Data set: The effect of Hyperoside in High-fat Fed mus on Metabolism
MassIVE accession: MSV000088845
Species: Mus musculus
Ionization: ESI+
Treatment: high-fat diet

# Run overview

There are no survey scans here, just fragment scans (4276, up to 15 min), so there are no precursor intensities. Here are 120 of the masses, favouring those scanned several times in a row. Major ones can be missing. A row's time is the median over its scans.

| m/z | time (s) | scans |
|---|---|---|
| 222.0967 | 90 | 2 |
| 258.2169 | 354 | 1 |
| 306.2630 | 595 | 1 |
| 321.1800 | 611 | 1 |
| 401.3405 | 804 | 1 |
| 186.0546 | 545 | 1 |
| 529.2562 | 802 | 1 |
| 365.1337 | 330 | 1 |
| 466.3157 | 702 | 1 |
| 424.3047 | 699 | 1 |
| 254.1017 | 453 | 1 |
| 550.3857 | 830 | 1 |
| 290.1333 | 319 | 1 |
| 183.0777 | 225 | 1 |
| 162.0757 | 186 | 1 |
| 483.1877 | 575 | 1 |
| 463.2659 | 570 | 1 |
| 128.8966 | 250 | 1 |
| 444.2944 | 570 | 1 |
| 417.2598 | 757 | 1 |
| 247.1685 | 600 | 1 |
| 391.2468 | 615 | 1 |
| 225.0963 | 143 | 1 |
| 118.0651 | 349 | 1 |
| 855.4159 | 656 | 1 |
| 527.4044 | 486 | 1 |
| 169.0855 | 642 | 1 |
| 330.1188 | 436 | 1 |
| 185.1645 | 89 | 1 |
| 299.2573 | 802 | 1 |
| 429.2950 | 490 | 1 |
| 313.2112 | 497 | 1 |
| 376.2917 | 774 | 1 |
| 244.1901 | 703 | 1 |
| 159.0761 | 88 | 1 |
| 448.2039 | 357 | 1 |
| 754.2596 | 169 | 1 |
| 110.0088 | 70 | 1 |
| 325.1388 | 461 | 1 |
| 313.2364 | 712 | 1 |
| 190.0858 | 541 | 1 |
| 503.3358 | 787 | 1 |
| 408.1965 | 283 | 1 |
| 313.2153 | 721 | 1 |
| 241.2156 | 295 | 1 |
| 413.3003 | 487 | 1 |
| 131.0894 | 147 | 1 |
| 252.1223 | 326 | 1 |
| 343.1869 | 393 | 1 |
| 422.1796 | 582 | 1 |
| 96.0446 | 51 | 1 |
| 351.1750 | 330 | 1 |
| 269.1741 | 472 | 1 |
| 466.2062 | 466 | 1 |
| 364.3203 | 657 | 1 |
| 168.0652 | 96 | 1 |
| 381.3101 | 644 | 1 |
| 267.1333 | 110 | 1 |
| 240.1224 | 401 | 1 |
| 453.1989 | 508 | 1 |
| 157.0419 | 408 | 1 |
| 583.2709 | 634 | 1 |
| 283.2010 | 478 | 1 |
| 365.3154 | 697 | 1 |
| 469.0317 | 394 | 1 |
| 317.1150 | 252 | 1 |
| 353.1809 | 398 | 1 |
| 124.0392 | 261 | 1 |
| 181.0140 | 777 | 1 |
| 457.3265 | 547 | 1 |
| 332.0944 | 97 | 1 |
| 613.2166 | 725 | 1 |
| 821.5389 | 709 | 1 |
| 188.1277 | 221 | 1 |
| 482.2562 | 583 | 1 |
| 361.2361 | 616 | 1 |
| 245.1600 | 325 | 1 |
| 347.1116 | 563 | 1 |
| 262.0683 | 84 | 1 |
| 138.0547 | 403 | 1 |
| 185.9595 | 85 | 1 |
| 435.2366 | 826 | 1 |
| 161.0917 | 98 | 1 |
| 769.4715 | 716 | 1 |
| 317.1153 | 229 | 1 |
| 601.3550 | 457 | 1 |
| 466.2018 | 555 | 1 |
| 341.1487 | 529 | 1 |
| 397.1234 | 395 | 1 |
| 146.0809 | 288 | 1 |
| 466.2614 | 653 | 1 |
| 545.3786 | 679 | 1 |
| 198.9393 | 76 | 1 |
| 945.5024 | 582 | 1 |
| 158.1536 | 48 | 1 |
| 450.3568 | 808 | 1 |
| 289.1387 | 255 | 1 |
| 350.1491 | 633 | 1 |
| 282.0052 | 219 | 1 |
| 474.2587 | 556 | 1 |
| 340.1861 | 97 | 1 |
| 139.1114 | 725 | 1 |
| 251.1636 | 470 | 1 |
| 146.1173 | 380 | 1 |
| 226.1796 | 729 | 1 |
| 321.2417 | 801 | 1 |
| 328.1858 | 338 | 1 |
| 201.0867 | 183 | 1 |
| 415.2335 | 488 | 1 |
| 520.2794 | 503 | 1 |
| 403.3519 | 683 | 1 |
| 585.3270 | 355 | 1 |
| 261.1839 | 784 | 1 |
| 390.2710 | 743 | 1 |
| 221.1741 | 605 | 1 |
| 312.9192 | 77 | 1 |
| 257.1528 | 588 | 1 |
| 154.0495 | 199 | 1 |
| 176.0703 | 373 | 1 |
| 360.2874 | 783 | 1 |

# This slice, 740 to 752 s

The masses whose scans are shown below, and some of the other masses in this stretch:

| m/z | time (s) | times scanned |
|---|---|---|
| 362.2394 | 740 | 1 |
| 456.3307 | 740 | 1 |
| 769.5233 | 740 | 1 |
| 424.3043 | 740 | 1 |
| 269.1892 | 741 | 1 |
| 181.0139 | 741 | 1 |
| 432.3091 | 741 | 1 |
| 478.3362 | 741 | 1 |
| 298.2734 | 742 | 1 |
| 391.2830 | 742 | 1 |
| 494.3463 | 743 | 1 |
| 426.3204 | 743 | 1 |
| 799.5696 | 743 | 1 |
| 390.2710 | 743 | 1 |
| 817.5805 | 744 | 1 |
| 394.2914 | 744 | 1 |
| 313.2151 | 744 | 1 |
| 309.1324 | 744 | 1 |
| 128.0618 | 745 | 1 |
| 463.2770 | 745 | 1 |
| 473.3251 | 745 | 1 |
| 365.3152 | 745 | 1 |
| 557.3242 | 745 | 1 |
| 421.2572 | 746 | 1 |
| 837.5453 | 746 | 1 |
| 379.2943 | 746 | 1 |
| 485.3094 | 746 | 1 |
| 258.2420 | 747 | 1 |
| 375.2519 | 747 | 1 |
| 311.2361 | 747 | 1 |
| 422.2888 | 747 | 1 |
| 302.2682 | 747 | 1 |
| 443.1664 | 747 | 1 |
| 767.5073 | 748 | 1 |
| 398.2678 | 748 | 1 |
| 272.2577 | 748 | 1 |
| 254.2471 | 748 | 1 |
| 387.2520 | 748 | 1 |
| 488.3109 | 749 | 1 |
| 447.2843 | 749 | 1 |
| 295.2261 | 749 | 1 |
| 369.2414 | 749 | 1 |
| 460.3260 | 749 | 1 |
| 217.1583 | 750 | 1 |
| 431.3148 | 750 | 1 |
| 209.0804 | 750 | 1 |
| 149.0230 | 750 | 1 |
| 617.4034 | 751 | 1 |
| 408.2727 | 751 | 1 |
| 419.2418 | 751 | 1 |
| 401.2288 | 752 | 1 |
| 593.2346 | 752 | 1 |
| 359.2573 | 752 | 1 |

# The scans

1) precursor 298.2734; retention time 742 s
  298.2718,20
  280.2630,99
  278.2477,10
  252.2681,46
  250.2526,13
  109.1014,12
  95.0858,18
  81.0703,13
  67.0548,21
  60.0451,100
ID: Ion formula C18H36NO2+; adduct and structure open. (p = 1.00).
Annotated peaks: 60.0451: C2H6NO+; 67.0548: C5H7+; 81.0703: C6H9+; 95.0858: C7H11+; 109.1014: C8H13+; 250.2526: C17H32N+; 252.2681: C17H34N+; 280.2630: C18H34NO+; 298.2718: precursor

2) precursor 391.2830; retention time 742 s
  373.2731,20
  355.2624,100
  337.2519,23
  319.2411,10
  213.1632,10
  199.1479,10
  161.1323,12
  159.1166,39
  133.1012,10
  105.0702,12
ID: C24H39O4+; most likely C24H38O4 as [M+H]+. No structure assigned. (p = 0.80). Likely class: Steroids and steroid derivatives.
Candidates for C24H38O4 [M+H]+, with the chance of each: CC(CCC(=O)O)C1CCC2C3CC(=O)C4CC(O)CCC4(C)C3CCC12C: 9%; 3beta,7beta-Dihydroxychol-5-en-24-oic Acid, CC(CCC(=O)O)C1CCC2C3C(O)C=C4CC(O)CCC4(C)C3CCC12C: 5%; other: 86%
Annotated peaks: 105.0702: C8H9+; 133.1012: C10H13+; 159.1166: C12H15+; 161.1323: C12H17+; 199.1479: C15H19+; 213.1632: C16H21+; 319.2411: C24H31+; 337.2519: C24H33O+; 355.2624: C24H35O2+; 373.2731: C24H37O3+

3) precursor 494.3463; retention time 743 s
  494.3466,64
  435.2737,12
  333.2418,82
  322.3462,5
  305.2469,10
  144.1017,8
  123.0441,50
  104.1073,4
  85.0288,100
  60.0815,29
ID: acylcarnitine; CAR 21:4;O2; C28H47NO6; [M+H]+.
Annotated peaks: 60.0815: C3H10N+; 85.0288: C4H5O2+; 104.1073: C5H14NO+; 123.0441: C7H7O2+; 144.1017: C7H14NO2+; 305.2469: C20H33O2+; 322.3462: C22H44N+; 333.2418: C21H33O3+; 435.2737: C25H39O6+; 494.3466: precursor

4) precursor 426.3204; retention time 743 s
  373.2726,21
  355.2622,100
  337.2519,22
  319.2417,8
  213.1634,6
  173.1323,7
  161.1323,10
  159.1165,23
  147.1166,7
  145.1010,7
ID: Likely Muricholic acid, CC(CCC(=O)O)C1CCC2C3C(O)C(O)C4CC(O)CCC4(C)C3CCC12C (C24H40O5, [M+NH4]+). (p = 0.73). Likely class: Steroids and steroid derivatives.
Candidates for C24H40O5 [M+NH4]+, with the chance of each: Muricholic acid, CC(CCC(=O)O)C1CCC2C3C(O)C(O)C4CC(O)CCC4(C)C3CCC12C: 73%; CC(CCC(=O)O)C1CCC2C3C(O)CC4CC(O)CCC4(C)C3C(O)CC12C: 5%; other: 22%
Annotated peaks: 145.1010: C11H13+; 147.1166: C11H15+; 159.1165: C12H15+; 161.1323: C12H17+; 173.1323: C13H17+; 213.1634: C16H21+; 337.2519: C24H33O+; 355.2622: C24H35O2+; 373.2726: C24H37O3+

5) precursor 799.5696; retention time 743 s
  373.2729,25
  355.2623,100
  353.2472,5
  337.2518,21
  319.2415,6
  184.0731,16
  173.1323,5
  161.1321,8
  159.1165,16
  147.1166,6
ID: Ion formula C48H79O9+; adduct and structure open. This ion alone may not settle the call. (p = 0.93).
Annotated peaks: 147.1166: C11H15+; 159.1165: C12H15+; 161.1321: C12H17+; 173.1323: C13H17+; 319.2415: C24H31+; 337.2518: C24H33O+; 353.2472: C24H33O2+; 355.2623: C24H35O2+; 373.2729: C24H37O3+

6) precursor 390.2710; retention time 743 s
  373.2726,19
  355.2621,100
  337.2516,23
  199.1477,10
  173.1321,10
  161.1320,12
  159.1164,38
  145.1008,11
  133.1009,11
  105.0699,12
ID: By mass alone: 173.1321 C13H17+, 161.1320 C12H17+, 159.1164 C12H15+, 145.1008 C11H13+, 133.1009 C10H13+, 105.0699 C8H9+. No confident formula. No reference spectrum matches.

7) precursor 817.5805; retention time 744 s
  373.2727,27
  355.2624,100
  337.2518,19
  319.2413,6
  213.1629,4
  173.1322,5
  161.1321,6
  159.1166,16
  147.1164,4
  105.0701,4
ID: Appears at about the same time as scan 4, and together they fit one molecule, C24H40O5, as [M+NH4]+ there and [2M+H]+ here. The ion is then C48H81O10+.
Annotated peaks: 105.0701: C8H9+; 147.1164: C11H15+; 159.1166: C12H15+; 161.1321: C12H17+; 173.1322: C13H17+; 213.1629: C16H21+; 319.2413: C24H31+; 337.2518: C24H33O+; 355.2624: C24H35O2+; 373.2727: C24H37O3+

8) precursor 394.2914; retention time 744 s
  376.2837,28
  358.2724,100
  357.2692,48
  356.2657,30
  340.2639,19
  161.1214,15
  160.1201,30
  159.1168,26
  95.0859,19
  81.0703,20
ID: By mass alone: 159.1168 C12H15+, 95.0859 C7H11+, 81.0703 C6H9+. No confident formula. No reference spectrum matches.

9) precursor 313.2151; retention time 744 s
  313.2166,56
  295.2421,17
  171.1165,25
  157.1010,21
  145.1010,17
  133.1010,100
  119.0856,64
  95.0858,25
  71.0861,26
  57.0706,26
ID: Formula only (level 4): ion C21H29O2+; adduct uncertain.
Annotated peaks: 57.0706: C4H9+; 71.0861: C5H11+; 95.0858: C7H11+; 119.0856: C9H11+; 133.1010: C10H13+; 145.1010: C11H13+; 157.1010: C12H13+; 171.1165: C13H15+; 313.2166: precursor

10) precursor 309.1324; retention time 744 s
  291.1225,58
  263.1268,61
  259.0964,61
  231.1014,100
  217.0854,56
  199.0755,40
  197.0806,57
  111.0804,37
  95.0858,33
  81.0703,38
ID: C16H21O6+; most likely C16H20O6 as [M+H]+. No structure assigned. (p = 0.80).
Candidates for C16H20O6 [M+H]+, with the chance of each: COC1=C(OC)C(=O)C(CC=C(C)CCC(=O)O)=C(C)C1=O: 10%; COC1=C(OC)C(=O)C(CCC2(C)CCC(=O)O2)=C(C)C1=O: 7%; COCC12C(=O)C(OC)=CC(=O)C1CC=C(C)C2CC(=O)O: 5%; other: 78%
Annotated peaks: 81.0703: C6H9+; 95.0858: C7H11+; 111.0804: C7H11O+; 197.0806: C10H13O4+; 199.0755: C13H11O2+; 217.0854: C13H13O3+; 231.1014: C14H15O3+; 259.0964: C15H15O4+; 263.1268: C15H19O4+; 291.1225: C16H19O5+

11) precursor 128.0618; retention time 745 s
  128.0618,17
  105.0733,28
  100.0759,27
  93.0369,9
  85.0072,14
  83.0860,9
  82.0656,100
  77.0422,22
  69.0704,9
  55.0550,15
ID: No confident formula. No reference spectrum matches.

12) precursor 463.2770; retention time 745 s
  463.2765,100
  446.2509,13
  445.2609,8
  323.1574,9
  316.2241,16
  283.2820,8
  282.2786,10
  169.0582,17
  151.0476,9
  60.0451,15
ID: C23H40N2NaO6+; most likely C23H40N2O6 as [M+Na]+. No structure assigned. (p = 0.99). Likely class: Carboxylic acids and derivatives.
Annotated peaks: 60.0451: C2H6NO+; 151.0476: C5H8N2NaO2+; 169.0582: C5H10N2NaO3+; 282.2786: C18H36NO+; 316.2241: C18H31NNaO2+; 323.1574: C14H24N2NaO5+; 446.2509: C23H37NNaO6+; 463.2765: precursor

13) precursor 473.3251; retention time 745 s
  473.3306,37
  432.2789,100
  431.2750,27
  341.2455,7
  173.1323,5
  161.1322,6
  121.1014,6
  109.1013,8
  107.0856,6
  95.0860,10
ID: Best ion formula, uncertain: C29H45O5+. Some main peaks are unassigned, so the spectrum may be mixed.

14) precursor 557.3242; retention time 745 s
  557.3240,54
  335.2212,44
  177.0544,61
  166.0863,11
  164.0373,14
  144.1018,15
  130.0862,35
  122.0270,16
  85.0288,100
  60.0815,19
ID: By mass alone: 166.0863 C9H12NO2+, 144.1018 C7H14NO2+, 130.0862 C6H12NO2+, 85.0288 C4H5O2+. Often a marker: 85.0288 (the acylcarnitine marker); isomers are possible. Formula candidates: C28H49N2O7S+, score 0.25. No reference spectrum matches.

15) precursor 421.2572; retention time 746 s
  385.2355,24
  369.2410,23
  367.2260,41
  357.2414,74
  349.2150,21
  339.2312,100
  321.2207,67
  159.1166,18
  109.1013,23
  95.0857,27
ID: Ion formula C24H37O6+; adduct and structure open. (p = 0.99). Likely class: Steroids and steroid derivatives.
Annotated peaks: 95.0857: C7H11+; 109.1013: C8H13+; 159.1166: C12H15+; 321.2207: C23H29O+; 339.2312: C23H31O2+; 357.2414: C23H33O3+; 367.2260: C24H31O3+

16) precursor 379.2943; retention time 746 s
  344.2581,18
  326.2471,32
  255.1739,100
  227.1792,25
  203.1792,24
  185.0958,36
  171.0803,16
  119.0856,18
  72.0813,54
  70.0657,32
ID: C22H39N2O3+; most likely C22H38N2O3 as [M+H]+. No structure assigned. (p = 0.87).
Annotated peaks: 70.0657: C4H8N+; 72.0813: C4H10N+; 119.0856: C9H11+; 171.0803: C12H11O+; 185.0958: C13H13O+; 203.1792: C15H23+; 326.2471: C22H32NO+; 344.2581: C22H34NO2+

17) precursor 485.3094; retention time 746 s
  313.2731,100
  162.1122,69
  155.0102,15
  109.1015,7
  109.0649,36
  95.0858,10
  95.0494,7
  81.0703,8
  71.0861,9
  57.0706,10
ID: By mass alone: 162.1122 C7H16NO3+, 109.1015 C8H13+, 109.0649 C7H9O+, 95.0858 C7H11+, 95.0494 C6H7O+, 81.0703 C6H9+. No confident formula. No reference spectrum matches.

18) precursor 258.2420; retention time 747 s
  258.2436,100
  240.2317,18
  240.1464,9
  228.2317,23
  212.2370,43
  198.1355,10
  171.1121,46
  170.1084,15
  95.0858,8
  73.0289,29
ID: C15H32NO2+; most likely C15H31NO2 as [M+H]+. No structure assigned. (p = 0.70).
Annotated peaks: 73.0289: C3H5O2+; 95.0858: C7H11+; 212.2370: C14H30N+; 228.2317: C14H30NO+; 240.2317: C15H30NO+; 258.2436: precursor

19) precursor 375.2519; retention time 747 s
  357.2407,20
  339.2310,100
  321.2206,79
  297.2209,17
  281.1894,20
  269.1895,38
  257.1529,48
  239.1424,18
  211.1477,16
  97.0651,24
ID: Ion formula C23H35O4+; adduct and structure open. (p = 1.00). Likely class: Steroids and steroid derivatives.
Candidates, with the chance of each: CC(CC(=O)O)C1CCC2C3C(=O)CC4CC(O)CCC4(C)C3CC(O)C12C as [M+H-H2O]+: 22%; CC12CCC(O)CC1CCC1C2CC(O)C2(C)C(C3=CC(=O)OC3)CCC12 as [M+H]+: 7%; Digitoxigenin, CC12CCC(O)CC1CCC1C2CCC2(C)C(C3=CC(=O)OC3)CCC12O as [M+H]+: 4%; CC12CCC(O)CC1CC(=O)C1C2CC(O)C2(C)C(CCCC(=O)O)CCC12 as [M+H-H2O]+: 3%; other: 64%
Annotated peaks: 97.0651: C6H9O+; 211.1477: C16H19+; 257.1529: C17H21O2+; 269.1895: C19H25O+; 281.1894: C20H25O+; 297.2209: C21H29O+; 321.2206: C23H29O+; 339.2310: C23H31O2+

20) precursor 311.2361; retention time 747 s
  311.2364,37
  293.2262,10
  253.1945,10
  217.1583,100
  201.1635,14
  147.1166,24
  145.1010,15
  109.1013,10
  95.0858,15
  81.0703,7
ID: Ion formula C22H31O+; adduct and structure open. (p = 0.99).
Annotated peaks: 81.0703: C6H9+; 95.0858: C7H11+; 109.1013: C8H13+; 145.1010: C11H13+; 147.1166: C11H15+; 201.1635: C15H21+; 217.1583: C15H21O+; 253.1945: C19H25+; 293.2262: C22H29+; 311.2364: precursor

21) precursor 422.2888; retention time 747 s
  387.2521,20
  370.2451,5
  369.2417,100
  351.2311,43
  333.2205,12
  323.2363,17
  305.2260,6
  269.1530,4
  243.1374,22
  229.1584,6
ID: Ion formula C24H40NO5+; adduct and structure open. (p = 1.00). Likely class: Steroids and steroid derivatives.
Annotated peaks: 229.1584: C16H21O+; 305.2260: C23H29+; 323.2363: C23H31O+; 333.2205: C24H29O+; 351.2311: C24H31O2+; 369.2417: C24H33O3+; 387.2521: C24H35O4+

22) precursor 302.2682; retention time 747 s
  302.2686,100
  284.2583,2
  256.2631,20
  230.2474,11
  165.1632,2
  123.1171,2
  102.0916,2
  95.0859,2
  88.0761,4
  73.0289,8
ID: Ion formula C17H36NO3+; adduct and structure open. (p = 0.99).
Annotated peaks: 73.0289: C3H5O2+; 88.0761: C4H10NO+; 95.0859: C7H11+; 102.0916: C5H12NO+; 123.1171: C9H15+; 165.1632: C12H21+; 230.2474: C14H32NO+; 256.2631: C16H34NO+; 284.2583: C17H34NO2+; 302.2686: precursor

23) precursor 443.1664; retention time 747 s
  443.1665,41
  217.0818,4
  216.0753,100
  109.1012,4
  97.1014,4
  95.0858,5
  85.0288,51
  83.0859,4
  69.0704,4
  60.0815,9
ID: [M+Na]+ of C22H28O8; a weak lead is C=CCc1cc(OC)c(OC(CO)C(O)c2cc(OC)c(O)c(OC)c2)c(OC)c1 or something close to it. (p = 0.51).
Candidates for C22H28O8 [M+Na]+, with the chance of each: C=CCc1cc(OC)c(OC(CO)C(O)c2cc(OC)c(O)c(OC)c2)c(OC)c1: 32%; C=CCc1cc(OC)c(OC(CO)C(O)c2cc(O)c(OC)c(OC)c2)c(OC)c1 (in silico): 4%; other: 64%
Annotated peaks: 69.0704: C5H9+; 83.0859: C6H11+; 85.0288: C4H5O2+; 95.0858: C7H11+; 109.1012: C8H13+; 216.0753: C11H13NaO3+•; 443.1665: precursor

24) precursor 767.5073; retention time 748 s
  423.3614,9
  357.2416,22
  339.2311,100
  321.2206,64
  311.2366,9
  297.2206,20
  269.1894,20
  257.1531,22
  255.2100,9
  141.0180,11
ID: By mass alone: 141.0180 C6H5O4+. No confident formula. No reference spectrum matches.

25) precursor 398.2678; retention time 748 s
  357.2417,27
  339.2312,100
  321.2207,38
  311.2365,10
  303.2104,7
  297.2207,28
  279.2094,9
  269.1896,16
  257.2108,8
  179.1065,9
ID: Best ion formula, uncertain: C25H36NO3+. (p = 0.86).
Annotated peaks: 179.1065: C11H15O2+; 257.2108: C15H29O3+; 269.1896: C19H25O+; 297.2207: C21H29O+; 303.2104: C23H27+; 311.2365: C22H31O+; 321.2207: C23H29O+; 339.2312: C23H31O2+; 357.2417: C23H33O3+

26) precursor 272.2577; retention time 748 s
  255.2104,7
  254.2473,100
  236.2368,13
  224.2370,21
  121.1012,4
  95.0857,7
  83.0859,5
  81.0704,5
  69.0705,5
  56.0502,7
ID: Level 3: related to SPB 17:1;O2, with -CH2 (-14.0157 Da). (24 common, 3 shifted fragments) Likely C16H33NO2, observed as [M+H]+. Suggests one CH2 fewer (demethylated form or lower homolog). The formula is firmer than the structure.
Annotated peaks: 56.0502: C3H6N+; 69.0705: C5H9+; 81.0704: C6H9+; 83.0859: C6H11+; 95.0857: C7H11+; 121.1012: C9H13+; 224.2370: C15H30N+; 236.2368: C16H30N+; 254.2473: C16H32NO+

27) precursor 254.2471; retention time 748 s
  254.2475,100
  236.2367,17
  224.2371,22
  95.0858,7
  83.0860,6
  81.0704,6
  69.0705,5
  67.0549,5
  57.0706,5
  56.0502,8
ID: Comes out with scan 26, and the two masses fit one molecule, C16H33NO2, as [M+H]+ there and [M+H-H2O]+ here. So this ion is probably C16H32NO+.
Annotated peaks: 56.0502: C3H6N+; 57.0706: C4H9+; 67.0549: C5H7+; 69.0705: C5H9+; 81.0704: C6H9+; 83.0860: C6H11+; 95.0858: C7H11+; 224.2371: C15H30N+; 236.2367: C16H30N+; 254.2475: precursor

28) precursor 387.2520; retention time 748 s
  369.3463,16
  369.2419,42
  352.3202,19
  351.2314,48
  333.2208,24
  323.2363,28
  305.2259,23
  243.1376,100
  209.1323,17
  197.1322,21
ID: Ion formula C24H35O4+; adduct and structure open. (p = 1.00). Likely class: Steroids and steroid derivatives. Possibly formed in the source.
Annotated peaks: 197.1322: C15H17+; 209.1323: C16H17+; 243.1376: C16H19O2+; 305.2259: C23H29+; 323.2363: C23H31O+; 333.2208: C24H29O+; 351.2314: C24H31O2+; 369.2419: C24H33O3+

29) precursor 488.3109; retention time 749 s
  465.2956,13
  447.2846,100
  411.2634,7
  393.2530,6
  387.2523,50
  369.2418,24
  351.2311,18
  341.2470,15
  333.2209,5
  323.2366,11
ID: Formula candidates: C27H42N3O5+, score 0.45. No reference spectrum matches.

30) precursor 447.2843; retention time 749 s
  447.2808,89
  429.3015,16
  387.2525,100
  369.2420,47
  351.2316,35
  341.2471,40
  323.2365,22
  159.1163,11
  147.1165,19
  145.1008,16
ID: Formula candidates: C25H39N2O5+, score 0.78. If C25H39N2O5+: fragments: 387.2525 C24H35O4+, 369.2420 C24H33O3+, 351.2316 C24H31O2+, 341.2471 C23H33O2+, 323.2365 C23H31O+, 159.1163 C12H15+, 147.1165 C11H15+, 145.1008 C11H13+. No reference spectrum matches.

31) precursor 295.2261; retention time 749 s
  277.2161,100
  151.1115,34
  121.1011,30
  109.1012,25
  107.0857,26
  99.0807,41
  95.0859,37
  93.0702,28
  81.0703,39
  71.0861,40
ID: C18H31O3+; most likely C18H30O3 as [M+H]+. No structure assigned. (p = 0.95).
Annotated peaks: 71.0861: C5H11+; 81.0703: C6H9+; 93.0702: C7H9+; 95.0859: C7H11+; 99.0807: C6H11O+; 107.0857: C8H11+; 109.1012: C8H13+; 121.1011: C9H13+; 151.1115: C10H15O+; 277.2161: C18H29O2+

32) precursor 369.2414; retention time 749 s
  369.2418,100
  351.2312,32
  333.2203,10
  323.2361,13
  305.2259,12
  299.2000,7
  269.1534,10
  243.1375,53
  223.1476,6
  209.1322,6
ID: Ion formula C24H33O3+; adduct and structure open. Possibly formed in the source. (p = 1.00).
Annotated peaks: 209.1322: C16H17+; 223.1476: C17H19+; 243.1375: C16H19O2+; 269.1534: C18H21O2+; 299.2000: C20H27O2+; 305.2259: C23H29+; 323.2361: C23H31O+; 333.2203: C24H29O+; 351.2312: C24H31O2+; 369.2418: precursor

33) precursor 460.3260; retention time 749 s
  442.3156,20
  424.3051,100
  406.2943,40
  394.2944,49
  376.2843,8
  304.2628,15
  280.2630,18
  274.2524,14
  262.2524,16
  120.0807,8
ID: Ion formula C24H46NO7+; adduct and structure open. (p = 0.96).
Annotated peaks: 120.0807: C8H10N+; 262.2524: C18H32N+; 280.2630: C18H34NO+; 376.2843: C23H38NO3+; 394.2944: C23H40NO4+; 406.2943: C24H40NO4+; 424.3051: C24H42NO5+; 442.3156: C24H44NO6+

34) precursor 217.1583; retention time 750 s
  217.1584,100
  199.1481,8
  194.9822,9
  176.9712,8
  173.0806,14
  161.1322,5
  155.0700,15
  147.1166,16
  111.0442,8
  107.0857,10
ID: Ion formula C15H21O+; adduct and structure open. (p = 0.99).
Annotated peaks: 107.0857: C8H11+; 147.1166: C11H15+; 161.1322: C12H17+; 199.1481: C15H19+; 217.1584: precursor

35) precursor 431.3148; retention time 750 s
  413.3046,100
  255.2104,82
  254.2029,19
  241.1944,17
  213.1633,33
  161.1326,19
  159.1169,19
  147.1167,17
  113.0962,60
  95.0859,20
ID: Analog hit: Muricholic acid | CC(CCC(=O)O)C1CCC2C3C(O)C(O)C4CC(O)CCC4(C)C3CCC12C | [M+H-2H2O]+ | delta +58.0419 | +C3H6O. (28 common, 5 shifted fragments) Ion formula C27H43O4+. Treat the relationship as a lead only.
Annotated peaks: 95.0859: C7H11+; 113.0962: C7H13O+; 147.1167: C11H15+; 159.1169: C12H15+; 161.1326: C12H17+; 213.1633: C16H21+; 241.1944: C18H25+; 254.2029: C19H26+•; 255.2104: C19H27+; 413.3046: C27H41O3+

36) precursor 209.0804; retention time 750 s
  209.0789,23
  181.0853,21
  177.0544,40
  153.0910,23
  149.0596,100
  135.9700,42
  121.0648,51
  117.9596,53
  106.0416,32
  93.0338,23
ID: Ion formula C11H13O4+; adduct and structure open. (p = 1.00).
Annotated peaks: 93.0338: C6H5O+; 106.0416: C7H6O+•; 121.0648: C8H9O+; 149.0596: C9H9O2+; 153.0910: C9H13O2+; 177.0544: C10H9O3+; 181.0853: C10H13O3+; 209.0789: precursor

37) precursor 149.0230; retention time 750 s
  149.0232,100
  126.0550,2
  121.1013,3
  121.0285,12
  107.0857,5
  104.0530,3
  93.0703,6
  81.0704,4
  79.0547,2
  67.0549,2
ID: Ion formula C8H5O3+; adduct and structure open.

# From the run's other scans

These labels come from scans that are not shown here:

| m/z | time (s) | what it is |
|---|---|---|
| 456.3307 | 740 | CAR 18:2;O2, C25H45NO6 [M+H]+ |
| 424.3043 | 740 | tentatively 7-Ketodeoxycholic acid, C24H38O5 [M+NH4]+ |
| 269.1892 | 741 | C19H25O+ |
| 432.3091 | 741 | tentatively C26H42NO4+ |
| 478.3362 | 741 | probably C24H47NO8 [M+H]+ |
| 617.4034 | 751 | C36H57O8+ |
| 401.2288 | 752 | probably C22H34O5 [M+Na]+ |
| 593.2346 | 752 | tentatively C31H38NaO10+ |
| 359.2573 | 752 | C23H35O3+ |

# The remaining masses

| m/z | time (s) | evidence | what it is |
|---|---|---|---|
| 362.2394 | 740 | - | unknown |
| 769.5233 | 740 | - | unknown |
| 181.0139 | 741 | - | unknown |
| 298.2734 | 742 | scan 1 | C18H36NO2+ |
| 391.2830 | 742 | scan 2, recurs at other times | probably C24H38O4 [M+H]+ (perhaps background, or a peak's tail) |
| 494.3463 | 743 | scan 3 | CAR 21:4;O2, C28H47NO6 [M+H]+ |
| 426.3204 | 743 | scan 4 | likely Muricholic acid, C24H40O5 [M+NH4]+ |
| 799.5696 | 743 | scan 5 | probably C48H79O9+ |
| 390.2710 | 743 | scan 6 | unknown |
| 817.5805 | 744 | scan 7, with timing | probably [2M+H]+ of the molecule that gives 426.3204 (likely Muricholic acid) |
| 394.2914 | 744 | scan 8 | unknown |
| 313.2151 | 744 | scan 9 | C21H29O2+ |
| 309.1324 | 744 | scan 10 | probably C16H20O6 [M+H]+ |
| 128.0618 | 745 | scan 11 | unknown |
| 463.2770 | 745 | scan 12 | probably C23H40N2O6 [M+Na]+ |
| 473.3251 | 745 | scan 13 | tentatively C29H45O5+ (the spectrum may be mixed) |
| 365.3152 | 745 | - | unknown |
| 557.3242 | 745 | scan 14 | unknown |
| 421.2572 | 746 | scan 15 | C24H37O6+ |
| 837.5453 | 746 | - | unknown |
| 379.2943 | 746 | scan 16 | probably C22H38N2O3 [M+H]+ |
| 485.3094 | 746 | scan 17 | unknown |
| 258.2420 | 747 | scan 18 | probably C15H31NO2 [M+H]+ |
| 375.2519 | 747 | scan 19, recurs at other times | C23H35O4+ (perhaps background, or a peak's tail) |
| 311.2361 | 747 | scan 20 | C22H31O+ |
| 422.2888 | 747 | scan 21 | C24H40NO5+ |
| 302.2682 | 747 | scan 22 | C17H36NO3+ |
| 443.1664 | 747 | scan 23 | tentatively C=CCc1cc(OC)c(OC(CO)C(O)c2cc(OC)c(O)c(OC)c2)c(OC)c1 or an isomer, C22H28O8 [M+Na]+ |
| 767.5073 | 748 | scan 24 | unknown |
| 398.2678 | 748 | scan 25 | tentatively C25H36NO3+ |
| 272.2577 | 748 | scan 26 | probably C16H33NO2 [M+H]+ |
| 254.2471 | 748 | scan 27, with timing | probably [M+H-H2O]+ of the molecule that gives 272.2577 (C16H33NO2) |
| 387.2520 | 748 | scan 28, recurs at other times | C24H35O4+ (perhaps background, or a peak's tail) |
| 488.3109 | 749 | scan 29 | unknown |
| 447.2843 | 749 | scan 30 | unknown |
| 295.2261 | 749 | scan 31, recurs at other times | probably C18H30O3 [M+H]+ (perhaps background, or a peak's tail) |
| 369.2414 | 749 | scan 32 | C24H33O3+ |
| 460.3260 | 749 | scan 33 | C24H46NO7+ |
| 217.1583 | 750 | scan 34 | C15H21O+ |
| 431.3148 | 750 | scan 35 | C27H43O4+ |
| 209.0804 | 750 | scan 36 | C11H13O4+ |
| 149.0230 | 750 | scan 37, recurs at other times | probably C8H5O3+ (perhaps background, or a peak's tail) |
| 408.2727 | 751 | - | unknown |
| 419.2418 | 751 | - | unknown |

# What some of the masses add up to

- At 743 s, 2 masses probably come from one molecule, likely Muricholic acid (C24H40O5): 426.3204 [M+NH4]+ and 817.5805 [2M+H]+.
- At 748 s, 2 masses probably come from one molecule, C16H33NO2: 272.2577 [M+H]+ and 254.2471 [M+H-H2O]+.